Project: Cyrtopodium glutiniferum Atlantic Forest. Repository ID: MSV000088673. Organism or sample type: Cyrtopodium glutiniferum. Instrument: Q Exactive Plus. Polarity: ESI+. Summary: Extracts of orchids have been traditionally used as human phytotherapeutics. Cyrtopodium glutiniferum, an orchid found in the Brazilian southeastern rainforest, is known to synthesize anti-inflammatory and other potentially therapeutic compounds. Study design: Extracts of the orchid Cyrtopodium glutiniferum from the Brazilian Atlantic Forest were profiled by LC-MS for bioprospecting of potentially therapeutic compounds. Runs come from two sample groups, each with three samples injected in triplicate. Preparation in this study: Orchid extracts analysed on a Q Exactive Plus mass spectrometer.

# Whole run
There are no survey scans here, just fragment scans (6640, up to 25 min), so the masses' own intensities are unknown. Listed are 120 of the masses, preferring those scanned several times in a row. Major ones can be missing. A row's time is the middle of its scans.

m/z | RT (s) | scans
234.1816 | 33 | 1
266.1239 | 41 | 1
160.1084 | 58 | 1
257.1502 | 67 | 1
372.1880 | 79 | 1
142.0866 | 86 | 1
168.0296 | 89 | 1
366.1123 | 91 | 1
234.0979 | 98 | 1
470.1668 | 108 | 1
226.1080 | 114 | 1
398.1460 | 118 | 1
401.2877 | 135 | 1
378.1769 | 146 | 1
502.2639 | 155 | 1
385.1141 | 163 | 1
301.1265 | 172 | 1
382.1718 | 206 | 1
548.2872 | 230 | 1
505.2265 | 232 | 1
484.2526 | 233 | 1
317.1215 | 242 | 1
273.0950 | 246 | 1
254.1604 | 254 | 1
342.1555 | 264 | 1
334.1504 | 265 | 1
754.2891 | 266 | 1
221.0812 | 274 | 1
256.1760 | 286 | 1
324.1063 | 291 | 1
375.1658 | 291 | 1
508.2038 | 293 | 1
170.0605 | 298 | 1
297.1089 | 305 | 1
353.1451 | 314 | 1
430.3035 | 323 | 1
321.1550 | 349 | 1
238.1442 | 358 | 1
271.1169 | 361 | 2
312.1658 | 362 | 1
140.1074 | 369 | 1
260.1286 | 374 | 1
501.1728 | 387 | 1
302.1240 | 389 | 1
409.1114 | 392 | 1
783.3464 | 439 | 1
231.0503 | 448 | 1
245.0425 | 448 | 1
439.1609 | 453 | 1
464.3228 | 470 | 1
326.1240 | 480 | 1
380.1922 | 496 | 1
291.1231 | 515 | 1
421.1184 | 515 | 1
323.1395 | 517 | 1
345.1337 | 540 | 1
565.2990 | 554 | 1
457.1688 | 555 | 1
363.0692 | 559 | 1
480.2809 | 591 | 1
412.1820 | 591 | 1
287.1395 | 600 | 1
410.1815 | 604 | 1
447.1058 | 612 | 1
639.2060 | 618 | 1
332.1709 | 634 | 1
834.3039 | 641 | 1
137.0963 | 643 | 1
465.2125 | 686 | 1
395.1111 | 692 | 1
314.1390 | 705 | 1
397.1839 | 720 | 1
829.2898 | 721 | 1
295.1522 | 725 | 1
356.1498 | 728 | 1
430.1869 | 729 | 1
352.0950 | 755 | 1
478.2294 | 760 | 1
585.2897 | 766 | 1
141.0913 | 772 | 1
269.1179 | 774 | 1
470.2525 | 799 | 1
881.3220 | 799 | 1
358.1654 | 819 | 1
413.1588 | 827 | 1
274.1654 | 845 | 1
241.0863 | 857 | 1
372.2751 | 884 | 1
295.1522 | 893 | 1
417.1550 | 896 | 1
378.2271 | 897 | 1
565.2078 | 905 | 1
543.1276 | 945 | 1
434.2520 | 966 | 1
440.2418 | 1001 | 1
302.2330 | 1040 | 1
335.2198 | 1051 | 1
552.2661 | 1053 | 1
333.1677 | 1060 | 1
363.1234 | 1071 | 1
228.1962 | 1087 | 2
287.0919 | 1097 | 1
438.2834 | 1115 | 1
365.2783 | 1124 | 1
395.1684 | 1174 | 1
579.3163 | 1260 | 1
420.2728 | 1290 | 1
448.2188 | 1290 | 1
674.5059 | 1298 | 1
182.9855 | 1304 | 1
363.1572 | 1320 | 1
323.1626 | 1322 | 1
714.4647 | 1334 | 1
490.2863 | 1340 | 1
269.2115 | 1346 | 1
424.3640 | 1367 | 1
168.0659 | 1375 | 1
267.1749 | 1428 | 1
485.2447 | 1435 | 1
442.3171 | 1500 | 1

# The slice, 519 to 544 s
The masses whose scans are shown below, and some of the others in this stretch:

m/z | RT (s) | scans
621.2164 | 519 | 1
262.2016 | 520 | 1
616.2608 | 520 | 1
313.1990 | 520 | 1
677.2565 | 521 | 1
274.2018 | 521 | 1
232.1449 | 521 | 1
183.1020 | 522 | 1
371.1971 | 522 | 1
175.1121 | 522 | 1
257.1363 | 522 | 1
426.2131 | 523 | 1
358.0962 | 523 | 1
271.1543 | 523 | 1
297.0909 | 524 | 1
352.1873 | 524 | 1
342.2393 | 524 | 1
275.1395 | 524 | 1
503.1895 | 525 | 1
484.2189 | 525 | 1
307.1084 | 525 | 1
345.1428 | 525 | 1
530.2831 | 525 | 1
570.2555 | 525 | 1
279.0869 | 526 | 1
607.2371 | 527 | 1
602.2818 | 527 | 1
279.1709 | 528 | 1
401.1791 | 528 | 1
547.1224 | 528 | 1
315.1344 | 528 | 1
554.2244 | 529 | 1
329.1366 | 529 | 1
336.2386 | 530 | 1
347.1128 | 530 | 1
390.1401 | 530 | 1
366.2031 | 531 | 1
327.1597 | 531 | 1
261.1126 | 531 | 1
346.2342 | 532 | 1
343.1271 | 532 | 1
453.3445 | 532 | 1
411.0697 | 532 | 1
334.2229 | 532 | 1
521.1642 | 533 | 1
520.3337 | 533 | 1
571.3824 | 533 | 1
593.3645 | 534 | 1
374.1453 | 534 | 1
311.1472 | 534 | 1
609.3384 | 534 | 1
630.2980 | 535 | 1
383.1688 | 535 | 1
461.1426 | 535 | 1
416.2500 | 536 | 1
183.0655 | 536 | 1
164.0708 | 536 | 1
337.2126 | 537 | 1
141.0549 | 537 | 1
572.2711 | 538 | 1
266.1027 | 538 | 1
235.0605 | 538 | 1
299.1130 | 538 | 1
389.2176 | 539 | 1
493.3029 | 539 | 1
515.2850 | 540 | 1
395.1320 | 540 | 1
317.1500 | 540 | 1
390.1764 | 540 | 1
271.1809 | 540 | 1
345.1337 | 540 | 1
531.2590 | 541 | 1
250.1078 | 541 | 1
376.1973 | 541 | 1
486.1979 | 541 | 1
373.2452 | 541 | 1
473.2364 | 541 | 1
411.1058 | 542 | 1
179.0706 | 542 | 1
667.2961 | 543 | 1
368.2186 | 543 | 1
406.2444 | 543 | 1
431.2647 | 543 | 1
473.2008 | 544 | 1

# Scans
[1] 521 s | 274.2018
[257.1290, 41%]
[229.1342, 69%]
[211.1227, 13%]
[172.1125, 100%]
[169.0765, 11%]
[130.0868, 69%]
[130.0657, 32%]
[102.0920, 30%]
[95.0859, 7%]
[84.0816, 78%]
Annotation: The ion is C14H28NO4+. A better scan would help confirm this. Confidence 0.97.
Annotated peaks: 172.1125 C12H14N+ | 95.0859 C7H11+

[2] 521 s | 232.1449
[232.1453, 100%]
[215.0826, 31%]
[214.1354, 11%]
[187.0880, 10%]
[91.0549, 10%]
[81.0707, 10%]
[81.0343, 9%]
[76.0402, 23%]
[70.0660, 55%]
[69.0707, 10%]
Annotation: Losses from the precursor: H2O to 214.1354, C2H7N to 187.0880. Small ions: 91.0549 C7H7+, 81.0707 C6H9+, 81.0343 C5H5O+, 69.0707 C5H9+. Formula: undetermined. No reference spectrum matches.

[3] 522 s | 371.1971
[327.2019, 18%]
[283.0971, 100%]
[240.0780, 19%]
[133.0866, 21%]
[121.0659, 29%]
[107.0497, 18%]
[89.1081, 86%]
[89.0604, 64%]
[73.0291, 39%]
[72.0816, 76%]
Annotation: Small ions: 133.0866 C6H13O3+, 107.0497 C7H7O+, 89.1081 C4H13N2+, 89.0604 C4H9O2+, 73.0291 C3H5O2+, 72.0816 C4H10N+. Formula: undetermined. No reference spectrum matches.

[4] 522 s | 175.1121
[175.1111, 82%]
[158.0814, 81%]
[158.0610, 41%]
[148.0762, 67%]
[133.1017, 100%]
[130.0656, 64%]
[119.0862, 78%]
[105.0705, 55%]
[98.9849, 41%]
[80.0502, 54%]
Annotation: Losses from the precursor: C2H2O to 133.1017. Small ions: 133.1017 C10H13+, 130.0656 C9H8N+, 119.0862 C9H11+, 105.0705 C8H9+. Formula: undetermined. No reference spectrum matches.

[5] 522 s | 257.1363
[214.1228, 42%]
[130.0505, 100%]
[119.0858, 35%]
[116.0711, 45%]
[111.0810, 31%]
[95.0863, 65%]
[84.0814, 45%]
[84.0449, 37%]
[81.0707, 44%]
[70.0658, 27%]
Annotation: Small ions: 119.0858 C9H11+, 95.0863 C7H11+, 84.0814 C5H10N+, 84.0449 C4H6NO+, 81.0707 C6H9+, 70.0658 C4H8N+. Formula: undetermined. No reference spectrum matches.

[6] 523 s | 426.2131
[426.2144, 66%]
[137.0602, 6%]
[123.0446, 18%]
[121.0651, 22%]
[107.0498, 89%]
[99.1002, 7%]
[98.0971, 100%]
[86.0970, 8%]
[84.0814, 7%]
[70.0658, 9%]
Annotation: Best ion formula, uncertain: C21H32NO8+. Confidence 0.58.
Annotated peaks: 426.2144 C21H32NO8+ (precursor) | 137.0602 C8H9O2+ | 123.0446 C7H7O2+ | 121.0651 C8H9O+ | 107.0498 C7H7O+ | 98.0971 C6H12N+ | 86.0970 C5H12N+ | 84.0814 C5H10N+ | 70.0658 C4H8N+

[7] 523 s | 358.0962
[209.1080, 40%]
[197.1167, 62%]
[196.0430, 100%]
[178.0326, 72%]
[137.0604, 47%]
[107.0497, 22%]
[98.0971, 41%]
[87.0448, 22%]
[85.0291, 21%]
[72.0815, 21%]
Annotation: Losses from the precursor: C6H10O5 to 196.0430, C6H12O6 to 178.0326. Small ions: 137.0604 C8H9O2+, 107.0497 C7H7O+, 98.0971 C6H12N+, 87.0448 C4H7O2+, 85.0291 C4H5O2+, 72.0815 C4H10N+. Formula: undetermined. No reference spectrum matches.

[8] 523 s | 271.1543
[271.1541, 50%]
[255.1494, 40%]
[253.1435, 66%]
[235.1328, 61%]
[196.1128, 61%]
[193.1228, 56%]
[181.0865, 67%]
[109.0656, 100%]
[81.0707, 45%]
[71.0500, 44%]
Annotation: Losses from the precursor: H2O to 253.1435, 2 H2O to 235.1328. Small ions: 109.0656 C7H9O+, 81.0707 C6H9+, 71.0500 C4H7O+. Formula: undetermined. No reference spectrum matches.

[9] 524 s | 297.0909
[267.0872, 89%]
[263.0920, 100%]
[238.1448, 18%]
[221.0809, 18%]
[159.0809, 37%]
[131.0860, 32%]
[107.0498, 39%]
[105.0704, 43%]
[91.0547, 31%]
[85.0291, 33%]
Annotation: Best ion formula, uncertain: C13H17N2O4S+. This spectrum alone may not be enough to confirm it. Confidence 0.54.
Annotated peaks: 159.0809 C11H11O+ | 131.0860 C10H11+ | 107.0498 C7H7O+ | 105.0704 C8H9+ | 91.0547 C7H7+ | 85.0291 C4H5O2+
Structure candidates for C13H16N2O4S [M+H]+, most likely first: O=C(Cc1ccccc1)NCC(=O)NC(CS)C(=O)O (in silico) 0.10 | other 0.90

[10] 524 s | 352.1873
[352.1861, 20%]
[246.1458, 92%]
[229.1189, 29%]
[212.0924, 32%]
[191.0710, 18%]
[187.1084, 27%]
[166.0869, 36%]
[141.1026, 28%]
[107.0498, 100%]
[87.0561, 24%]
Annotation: Likely formula C17H25N3O5 ([M+H]+, ion C17H26N3O5+). Confidence 0.90. Likely class: Carboxylic acids and derivatives.
Annotated peaks: 352.1861 C17H26N3O5+ (precursor) | 246.1458 C10H20N3O4+ | 229.1189 C10H17N2O4+ | 212.0924 C10H14NO4+ | 191.0710 C11H11O3+ | 187.1084 C8H15N2O3+ | 166.0869 C9H12NO2+ | 141.1026 C7H13N2O+ | 107.0498 C7H7O+ | 87.0561 C3H7N2O+

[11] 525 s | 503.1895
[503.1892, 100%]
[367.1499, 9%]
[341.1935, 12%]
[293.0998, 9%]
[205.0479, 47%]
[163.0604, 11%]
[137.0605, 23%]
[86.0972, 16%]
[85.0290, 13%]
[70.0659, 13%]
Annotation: Small ions: 137.0605 C8H9O2+, 86.0972 C5H12N+, 85.0290 C4H5O2+, 70.0659 C4H8N+. Formula: undetermined. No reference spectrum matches.

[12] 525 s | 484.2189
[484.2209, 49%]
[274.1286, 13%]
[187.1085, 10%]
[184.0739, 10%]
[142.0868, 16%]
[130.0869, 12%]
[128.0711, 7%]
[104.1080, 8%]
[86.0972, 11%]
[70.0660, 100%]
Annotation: Small ions: 142.0868 C7H12NO2+, 130.0869 C6H12NO2+, 128.0711 C6H10NO2+, 104.1080 C5H14NO+, 86.0972 C5H12N+. Formula: undetermined. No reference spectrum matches.

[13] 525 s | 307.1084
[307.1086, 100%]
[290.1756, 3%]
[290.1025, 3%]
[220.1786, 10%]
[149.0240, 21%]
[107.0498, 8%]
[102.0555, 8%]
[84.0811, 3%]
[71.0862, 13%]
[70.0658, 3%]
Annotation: Best ion formula, uncertain: C18H15N2O3+. A better scan would help confirm this.

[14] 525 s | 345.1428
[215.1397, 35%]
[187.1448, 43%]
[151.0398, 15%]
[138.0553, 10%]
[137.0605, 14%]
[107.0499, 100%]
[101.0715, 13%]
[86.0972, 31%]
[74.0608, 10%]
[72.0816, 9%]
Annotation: Small ions: 138.0553 C7H8NO2+, 137.0605 C8H9O2+, 107.0499 C7H7O+, 101.0715 C4H9N2O+, 86.0972 C5H12N+, 74.0608 C3H8NO+, 72.0816 C4H10N+. Ranked ion formulas (unconfirmed): C16H22N2NaO5+ 0.14. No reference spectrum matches.

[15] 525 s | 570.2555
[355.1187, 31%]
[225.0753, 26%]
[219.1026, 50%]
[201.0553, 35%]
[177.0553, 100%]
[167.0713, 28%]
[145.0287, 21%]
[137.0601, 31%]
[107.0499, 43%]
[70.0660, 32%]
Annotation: Best ion formula, uncertain: C27H40NO12+. Confidence 0.90.
Annotated peaks: 219.1026 C13H15O3+ | 201.0553 C12H9O3+ | 177.0553 C10H9O3+ | 167.0713 C9H11O3+ | 145.0287 C9H5O2+ | 137.0601 C8H9O2+ | 107.0499 C7H7O+

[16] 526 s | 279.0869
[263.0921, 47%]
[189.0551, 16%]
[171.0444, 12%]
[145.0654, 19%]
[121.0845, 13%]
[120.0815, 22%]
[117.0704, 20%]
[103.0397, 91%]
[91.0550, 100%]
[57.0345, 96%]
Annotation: Small ions: 120.0815 C8H10N+, 117.0704 C9H9+, 103.0397 C4H7O3+, 91.0550 C7H7+. Formula: undetermined. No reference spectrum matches.

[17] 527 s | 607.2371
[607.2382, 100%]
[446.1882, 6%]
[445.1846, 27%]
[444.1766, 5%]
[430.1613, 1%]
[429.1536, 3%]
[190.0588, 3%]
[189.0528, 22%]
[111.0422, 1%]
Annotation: Likely formula C28H40O13 ([M+Na]+, ion C28H40NaO13+). Confidence 0.97. Likely class: Lignan glycosides.
Annotated peaks: 607.2382 C28H40NaO13+ (precursor) | 445.1846 C22H30NaO8+ | 444.1766 C22H29NaO8+• | 429.1536 C21H26NaO8+ | 189.0528 C9H10NaO3+
Structure candidates for C28H40O13 [M+Na]+, most likely first: COc1cc(CC(CO)C(CO)Cc2cc(OC)c(OC3OC(CO)C(O)C(O)C3O)c(OC)c2)cc(OC)c1O 0.45 | COCC(Cc1cc(OC)c(O)c(OC)c1)C(COC1OC(CO)C(O)C(O)C1O)Cc1cc(O)c(O)c(OC)c1 0.04 | COc1cc(CC(CO)C(COC2OC(CO)C(O)C(O)C2O)Cc2cc(OC)c(O)c(OC)c2)cc(OC)c1O 0.03 | other 0.48

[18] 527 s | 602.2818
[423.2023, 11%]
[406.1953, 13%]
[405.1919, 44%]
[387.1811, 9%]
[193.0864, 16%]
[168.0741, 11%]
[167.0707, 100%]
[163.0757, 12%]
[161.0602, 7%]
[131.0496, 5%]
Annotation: Elutes with scan 17, and together they fit one molecule, C28H40O13, as [M+Na]+ there and [M+NH4]+ here. [M+NH4]+ of C28H40O13; a weak lead is COc1cc(CC(CO)C(COC2OC(CO)C(O)C(O)C2O)Cc2cc(OC)c(O)c(OC)c2)cc(OC)c1O or something close to it. Confidence 0.51. Likely class: Lignan glycosides.
Annotated peaks: 423.2023 C22H31O8+ | 405.1919 C22H29O7+ | 193.0864 C11H13O3+ | 167.0707 C9H11O3+ | 163.0757 C10H11O2+ | 161.0602 C10H9O2+ | 131.0496 C9H7O+
Structure candidates for C28H40O13 [M+NH4]+, most likely first: COc1cc(CC(CO)C(COC2OC(CO)C(O)C(O)C2O)Cc2cc(OC)c(O)c(OC)c2)cc(OC)c1O 0.23 | COCC(Cc1cc(OC)c(O)c(OC)c1)C(COC1OC(CO)C(O)C(O)C1O)Cc1cc(O)c(O)c(OC)c1 0.04 | COc1cc(CC(CO)C(CO)Cc2cc(OC)c(OC3OC(CO)C(O)C(O)C3O)c(OC)c2)cc(OC)c1O 0.03 | other 0.70

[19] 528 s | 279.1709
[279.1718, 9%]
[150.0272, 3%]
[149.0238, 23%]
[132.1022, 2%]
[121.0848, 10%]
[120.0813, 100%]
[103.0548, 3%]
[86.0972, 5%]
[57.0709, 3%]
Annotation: Neutral formula C15H22N2O3 ([M+H]+); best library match H-Phe-Leu-OH, SMILES CC(C)CC(NC(=O)C(N)Cc1ccccc1)C(=O)O. Ambiguous: Phenylalanylisoleucine (CCC(C)C(NC(=O)C(N)Cc1ccccc1)C(=O)O) fits too. Belongs to Organic acids and derivatives > Carboxylic acids and derivatives.
Annotated peaks: 279.1718 C15H23N2O3+ (precursor) | 132.1022 C6H14NO2+ | 120.0813 C8H10N+ | 103.0548 C8H7+ | 86.0972 C5H12N+

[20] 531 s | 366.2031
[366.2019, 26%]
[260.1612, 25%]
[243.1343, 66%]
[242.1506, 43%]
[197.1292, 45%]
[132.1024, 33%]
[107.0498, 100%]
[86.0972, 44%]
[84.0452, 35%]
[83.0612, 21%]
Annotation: Likely formula C18H27N3O5 ([M+H]+, ion C18H28N3O5+). Confidence 0.99. Likely class: Carboxylic acids and derivatives.
Annotated peaks: 366.2019 C18H28N3O5+ (precursor) | 260.1612 C11H22N3O4+ | 243.1343 C11H19N2O4+ | 242.1506 C11H20N3O3+ | 197.1292 C10H17N2O2+ | 132.1024 C6H14NO2+ | 107.0498 C7H7O+ | 86.0972 C5H12N+ | 84.0452 C4H6NO+ | 83.0612 C4H7N2+

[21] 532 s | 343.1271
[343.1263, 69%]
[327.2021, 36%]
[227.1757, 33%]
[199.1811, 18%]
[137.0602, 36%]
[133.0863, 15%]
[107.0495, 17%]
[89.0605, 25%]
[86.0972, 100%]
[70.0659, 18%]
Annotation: The ion is C16H20N2NaO5+. This ion alone may not settle the call. Confidence 0.93.
Annotated peaks: 343.1263 C16H20N2NaO5+ (precursor) | 137.0602 C8H9O2+ | 133.0863 C6H13O3+ | 107.0495 C7H7O+ | 89.0605 C4H9O2+ | 86.0972 C5H12N+ | 70.0659 C4H8N+

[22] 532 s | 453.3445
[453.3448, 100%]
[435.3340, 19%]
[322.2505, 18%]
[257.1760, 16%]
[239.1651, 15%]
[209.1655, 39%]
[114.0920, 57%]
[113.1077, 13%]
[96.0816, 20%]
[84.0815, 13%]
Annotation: The ion is C24H45N4O4+. Confidence 0.99. Likely class: Lactams.
Annotated peaks: 453.3448 C24H45N4O4+ (precursor) | 435.3340 C24H43N4O3+ (loss of H2O) | 322.2505 C18H32N3O2+ | 257.1760 C14H25O4+ | 239.1651 C14H23O3+ | 209.1655 C12H21N2O+ | 114.0920 C6H12NO+ | 113.1077 C6H13N2+ | 96.0816 C6H10N+ | 84.0815 C5H10N+

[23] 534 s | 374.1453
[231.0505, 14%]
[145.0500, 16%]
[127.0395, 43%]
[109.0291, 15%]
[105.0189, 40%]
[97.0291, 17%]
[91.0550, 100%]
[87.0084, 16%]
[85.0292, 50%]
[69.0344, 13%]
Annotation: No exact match. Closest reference: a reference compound, Cc1cc(OC2OC(COC(=O)CC(=O)O)C(O)C(O)C2O)c(C(C)C)cc1O ([M+NH4]+ 432.1864), shifted by -58.0419 (-C3H6O). 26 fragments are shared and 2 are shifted. Ion C16H24NO9+, neutral C16H20O9. The formula is firmer than the structure.
Annotated peaks: 231.0505 C9H11O7+ | 145.0500 C6H9O4+ | 127.0395 C6H7O3+ | 109.0291 C6H5O2+ | 105.0189 C3H5O4+ | 97.0291 C5H5O2+ | 91.0550 C7H7+ | 87.0084 C3H3O3+ | 85.0292 C4H5O2+ | 69.0344 C4H5O+

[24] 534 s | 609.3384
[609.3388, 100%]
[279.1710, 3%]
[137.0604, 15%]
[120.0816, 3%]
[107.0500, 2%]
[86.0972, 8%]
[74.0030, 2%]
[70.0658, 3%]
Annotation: Likely formula C27H50N6O7 ([M+K]+, ion C27H50KN6O7+). Confidence 0.93. Likely class: Carboxylic acids and derivatives. This ion alone may not settle the call.
Annotated peaks: 609.3388 C27H50KN6O7+ (precursor) | 137.0604 C8H9O2+ | 120.0816 C8H10N+ | 107.0500 C7H7O+ | 86.0972 C5H12N+ | 70.0658 C4H8N+

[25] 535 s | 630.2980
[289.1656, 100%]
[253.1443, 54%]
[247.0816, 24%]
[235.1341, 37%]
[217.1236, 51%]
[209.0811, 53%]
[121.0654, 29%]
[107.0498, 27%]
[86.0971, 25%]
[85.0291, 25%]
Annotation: The ion is C26H48NO16+. Confidence 0.99.
Annotated peaks: 289.1656 C14H25O6+ | 253.1443 C14H21O4+ | 247.0816 C10H15O7+ | 235.1341 C14H19O3+ | 217.1236 C14H17O2+ | 209.0811 C11H13O4+ | 121.0654 C8H9O+ | 107.0498 C7H7O+ | 85.0291 C4H5O2+

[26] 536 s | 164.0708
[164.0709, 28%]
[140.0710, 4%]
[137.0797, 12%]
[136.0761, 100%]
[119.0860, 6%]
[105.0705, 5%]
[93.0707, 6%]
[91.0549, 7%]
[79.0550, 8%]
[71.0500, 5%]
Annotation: The ion is C9H10NO2+. Confidence 0.98.
Annotated peaks: 164.0709 C9H10NO2+ (precursor) | 136.0761 C8H10NO+ (loss of CO) | 105.0705 C8H9+ (loss of CHNO2) | 93.0707 C7H9+ (loss of C2HNO2) | 91.0549 C7H7+ (loss of C2H3NO2) | 79.0550 C6H7+ (loss of C3H3NO2) | 71.0500 C4H7O+ (loss of C5H3NO)
Structure candidates for C9H11NO3 [M+H-H2O]+, most likely first: Tyrosine, NC(Cc1ccc(O)cc1)C(=O)O 0.15 | 2-(2-imino-6-oxocyclohexylidene)propanoic acid, CC(C(=O)O)=C1C(=N)CCCC1=O 0.05 | CC(=O)c1c(CO)cnc(C)c1O 0.04 | 3-Hydroxyphenylalanine, NC(Cc1cccc(O)c1)C(=O)O 0.03 | other 0.73

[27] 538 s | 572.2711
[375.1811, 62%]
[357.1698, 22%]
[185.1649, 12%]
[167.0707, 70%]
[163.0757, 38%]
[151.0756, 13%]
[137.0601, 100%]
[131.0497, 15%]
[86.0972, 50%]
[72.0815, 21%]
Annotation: The ion is C27H42NO12+. Confidence 1.00. Likely class: Lignan glycosides.
Annotated peaks: 375.1811 C21H27O6+ | 167.0707 C9H11O3+ | 163.0757 C10H11O2+ | 151.0756 C9H11O2+ | 137.0601 C8H9O2+ | 131.0497 C9H7O+

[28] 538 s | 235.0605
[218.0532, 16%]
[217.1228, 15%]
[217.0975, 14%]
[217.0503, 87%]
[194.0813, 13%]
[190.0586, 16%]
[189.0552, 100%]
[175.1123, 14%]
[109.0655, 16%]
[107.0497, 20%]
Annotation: The ion is C12H11O5+. Confidence 1.00.
Annotated peaks: 217.0503 C12H9O4+ (loss of H2O) | 189.0552 C11H9O3+ (loss of CH2O2) | 107.0497 C7H7O+

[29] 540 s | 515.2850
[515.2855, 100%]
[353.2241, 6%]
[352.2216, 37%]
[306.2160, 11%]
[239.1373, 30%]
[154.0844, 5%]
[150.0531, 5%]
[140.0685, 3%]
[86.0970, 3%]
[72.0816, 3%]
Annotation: Likely formula C25H40N4O6 ([M+Na]+, ion C25H40N4NaO6+). Confidence 0.99. Likely class: Polypeptides.
Annotated peaks: 515.2855 C25H40N4NaO6+ (precursor) | 352.2216 C16H31N3NaO4+ | 306.2160 C15H29N3NaO2+ | 239.1373 C10H20N2NaO3+ | 154.0844 C6H13NNaO2+ | 150.0531 C6H9NNaO2+ | 140.0685 C5H11NNaO2+ | 86.0970 C5H12N+ | 72.0816 C4H10N+

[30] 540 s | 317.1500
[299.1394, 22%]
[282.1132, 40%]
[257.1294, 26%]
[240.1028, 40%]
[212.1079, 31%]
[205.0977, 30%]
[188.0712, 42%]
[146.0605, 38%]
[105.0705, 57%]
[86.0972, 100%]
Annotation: The ion is C17H21N2O4+. Confidence 0.95.
Annotated peaks: 282.1132 C17H16NO3+ (loss of H2O + NH3) | 257.1294 C15H17N2O2+ (loss of C2H4O2) | 240.1028 C15H14NO2+ (loss of C2H7NO2) | 212.1079 C14H14NO+ | 205.0977 C11H13N2O2+ | 188.0712 C11H10NO2+ | 146.0605 C9H8NO+ | 105.0705 C8H9+ | 86.0972 C5H12N+

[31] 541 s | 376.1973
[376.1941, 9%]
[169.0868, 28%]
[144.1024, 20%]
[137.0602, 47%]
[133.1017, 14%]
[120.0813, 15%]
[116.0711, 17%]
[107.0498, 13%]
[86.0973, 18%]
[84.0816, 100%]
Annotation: Best ion formula, uncertain: C17H30NO8+. Confidence 0.81.
Annotated peaks: 376.1941 C17H30NO8+ (precursor) | 169.0868 C9H13O3+ | 137.0602 C8H9O2+ | 133.1017 C10H13+ | 107.0498 C7H7O+

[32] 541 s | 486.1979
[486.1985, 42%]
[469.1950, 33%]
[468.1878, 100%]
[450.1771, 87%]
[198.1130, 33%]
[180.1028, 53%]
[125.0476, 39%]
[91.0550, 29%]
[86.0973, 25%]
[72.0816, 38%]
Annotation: Likely formula C22H31NO11 ([M+H]+, ion C22H32NO11+). Confidence 0.93.
Annotated peaks: 486.1985 C22H32NO11+ (precursor) | 468.1878 C22H30NO10+ (loss of H2O) | 450.1771 C22H28NO9+ (loss of 2 H2O) | 198.1130 C10H16NO3+ | 180.1028 C10H14NO2+ | 125.0476 C6H7NO2+• | 91.0550 C7H7+ | 86.0973 C5H12N+ | 72.0816 C4H10N+

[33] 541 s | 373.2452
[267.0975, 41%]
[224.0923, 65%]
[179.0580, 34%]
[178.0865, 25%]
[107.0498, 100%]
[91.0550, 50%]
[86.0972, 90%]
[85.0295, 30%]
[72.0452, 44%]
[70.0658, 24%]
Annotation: Best ion formula, uncertain: C17H33N4O5+. A better scan would help confirm this. Confidence 0.81.
Annotated peaks: 179.0580 C7H7N4O2+ | 178.0865 C10H12NO2+ | 107.0498 C7H7O+ | 91.0550 C7H7+ | 86.0972 C5H12N+ | 85.0295 C4H5O2+ | 72.0452 C3H6NO+ | 70.0658 C4H8N+

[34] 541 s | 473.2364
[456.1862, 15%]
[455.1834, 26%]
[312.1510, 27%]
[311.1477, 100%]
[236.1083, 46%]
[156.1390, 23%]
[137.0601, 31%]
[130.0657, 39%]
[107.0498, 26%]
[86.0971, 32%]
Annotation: Small ions: 156.1390 C9H18NO+, 130.0657 C9H8N+, 107.0498 C7H7O+, 86.0971 C5H12N+. Formula: undetermined. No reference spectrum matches.

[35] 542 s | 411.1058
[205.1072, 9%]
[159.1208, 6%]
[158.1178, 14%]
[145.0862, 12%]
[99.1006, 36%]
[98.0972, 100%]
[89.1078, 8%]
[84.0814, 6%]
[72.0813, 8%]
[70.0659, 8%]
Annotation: Best ion formula, uncertain: C17H24KO9+. This ion alone may not settle the call.

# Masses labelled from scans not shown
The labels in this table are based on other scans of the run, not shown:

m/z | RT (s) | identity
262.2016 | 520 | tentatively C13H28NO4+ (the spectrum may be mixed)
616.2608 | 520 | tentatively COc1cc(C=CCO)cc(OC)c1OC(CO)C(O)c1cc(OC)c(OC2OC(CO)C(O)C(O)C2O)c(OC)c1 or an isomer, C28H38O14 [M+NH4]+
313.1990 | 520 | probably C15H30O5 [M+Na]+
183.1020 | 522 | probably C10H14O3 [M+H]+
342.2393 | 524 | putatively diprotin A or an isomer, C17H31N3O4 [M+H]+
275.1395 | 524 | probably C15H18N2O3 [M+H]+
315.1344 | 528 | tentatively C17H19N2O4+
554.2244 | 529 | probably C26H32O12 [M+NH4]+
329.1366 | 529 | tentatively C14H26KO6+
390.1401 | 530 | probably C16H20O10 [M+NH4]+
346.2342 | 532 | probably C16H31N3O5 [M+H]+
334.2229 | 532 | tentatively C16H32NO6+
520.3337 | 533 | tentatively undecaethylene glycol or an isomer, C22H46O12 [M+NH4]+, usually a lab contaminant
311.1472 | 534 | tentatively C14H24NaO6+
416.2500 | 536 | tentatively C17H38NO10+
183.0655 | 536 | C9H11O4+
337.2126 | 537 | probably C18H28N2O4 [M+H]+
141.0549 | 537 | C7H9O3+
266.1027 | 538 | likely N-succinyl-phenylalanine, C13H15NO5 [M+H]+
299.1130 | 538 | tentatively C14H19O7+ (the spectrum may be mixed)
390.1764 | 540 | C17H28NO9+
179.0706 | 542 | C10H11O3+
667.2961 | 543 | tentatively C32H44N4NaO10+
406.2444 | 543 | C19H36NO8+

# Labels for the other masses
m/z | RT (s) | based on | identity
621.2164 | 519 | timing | probably [M+Na]+ of the molecule that gives 616.2608 (C28H38O14)
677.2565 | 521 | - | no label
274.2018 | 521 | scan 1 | probably C14H28NO4+
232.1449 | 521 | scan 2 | no label
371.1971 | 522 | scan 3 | no label
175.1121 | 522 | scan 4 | no label
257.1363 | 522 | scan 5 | no label
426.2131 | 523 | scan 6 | tentatively C21H32NO8+
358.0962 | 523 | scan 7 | no label
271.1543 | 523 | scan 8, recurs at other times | no label (perhaps background, or a peak's tail)
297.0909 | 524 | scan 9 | tentatively C13H17N2O4S+
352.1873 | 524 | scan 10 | probably C17H25N3O5 [M+H]+
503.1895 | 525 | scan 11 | no label
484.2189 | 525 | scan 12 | no label
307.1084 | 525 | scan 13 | tentatively C18H15N2O3+
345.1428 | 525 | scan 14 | no label
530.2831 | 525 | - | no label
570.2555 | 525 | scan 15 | tentatively C27H40NO12+
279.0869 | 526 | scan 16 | no label
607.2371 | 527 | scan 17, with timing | probably [M+Na]+ of the molecule that gives 602.2818 (C28H40O13)
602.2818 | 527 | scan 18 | tentatively COc1cc(CC(CO)C(COC2OC(CO)C(O)C(O)C2O)Cc2cc(OC)c(O)c(OC)c2)cc(OC)c1O or an isomer, C28H40O13 [M+NH4]+
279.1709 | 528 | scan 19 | putatively H-Phe-Leu-OH or an isomer, C15H22N2O3 [M+H]+
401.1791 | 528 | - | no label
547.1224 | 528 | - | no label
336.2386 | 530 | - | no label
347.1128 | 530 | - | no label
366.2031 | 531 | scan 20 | probably C18H27N3O5 [M+H]+
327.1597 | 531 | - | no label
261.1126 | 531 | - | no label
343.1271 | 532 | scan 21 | probably C16H20N2NaO5+
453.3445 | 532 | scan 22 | C24H45N4O4+
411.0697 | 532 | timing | probably [M+K]+ of the molecule that gives 390.1401 (C16H20O10)
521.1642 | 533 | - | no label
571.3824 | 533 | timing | probably [M+H]+ of the molecule that gives 609.3384 (C27H50N6O7)
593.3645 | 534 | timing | probably [M+Na]+ of the molecule that gives 609.3384 (C27H50N6O7)
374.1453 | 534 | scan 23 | probably C16H20O9 [M+NH4]+
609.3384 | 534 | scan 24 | probably C27H50N6O7 [M+K]+
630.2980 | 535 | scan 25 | C26H48NO16+
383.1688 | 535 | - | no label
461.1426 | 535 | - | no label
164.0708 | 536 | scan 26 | C9H10NO2+
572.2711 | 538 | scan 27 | C27H42NO12+
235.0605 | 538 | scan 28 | C12H11O5+
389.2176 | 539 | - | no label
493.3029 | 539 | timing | probably [M+H]+ of the molecule that gives 515.2850 (C25H40N4O6)
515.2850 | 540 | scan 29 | probably C25H40N4O6 [M+Na]+
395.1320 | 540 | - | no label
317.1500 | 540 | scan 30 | C17H21N2O4+
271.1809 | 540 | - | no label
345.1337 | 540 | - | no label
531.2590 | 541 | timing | probably [M+K]+ of the molecule that gives 515.2850 (C25H40N4O6)
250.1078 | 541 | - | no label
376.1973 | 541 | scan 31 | tentatively C17H30NO8+
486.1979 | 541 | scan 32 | probably C22H31NO11 [M+H]+
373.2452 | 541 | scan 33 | tentatively C17H33N4O5+
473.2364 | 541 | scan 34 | no label
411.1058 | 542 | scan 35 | tentatively C17H24KO9+
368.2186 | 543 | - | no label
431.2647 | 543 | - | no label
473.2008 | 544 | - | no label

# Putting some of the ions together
- At 520 s, 2 masses probably come from one molecule, tentatively COc1cc(C=CCO)cc(OC)c1OC(CO)C(O)c1cc(OC)c(OC2OC(CO)C(O)C(O)C2O)c(OC)c1 or an isomer (C28H38O14): 616.2608 [M+NH4]+ and 621.2164 [M+Na]+.
- At 527 s, 2 masses probably come from one molecule, tentatively COc1cc(CC(CO)C(COC2OC(CO)C(O)C(O)C2O)Cc2cc(OC)c(O)c(OC)c2)cc(OC)c1O or an isomer (C28H40O13): 602.2818 [M+NH4]+ and 607.2371 [M+Na]+.
- At 530 s, 2 masses probably come from one molecule, C16H20O10: 390.1401 [M+NH4]+ and 411.0697 [M+K]+.
- At 534 s, 3 masses probably come from one molecule, C27H50N6O7: 609.3384 [M+K]+, 571.3824 [M+H]+ and 593.3645 [M+Na]+.
- At 540 s, 3 masses probably come from one molecule, C25H40N4O6: 515.2850 [M+Na]+, 493.3029 [M+H]+ and 531.2590 [M+K]+.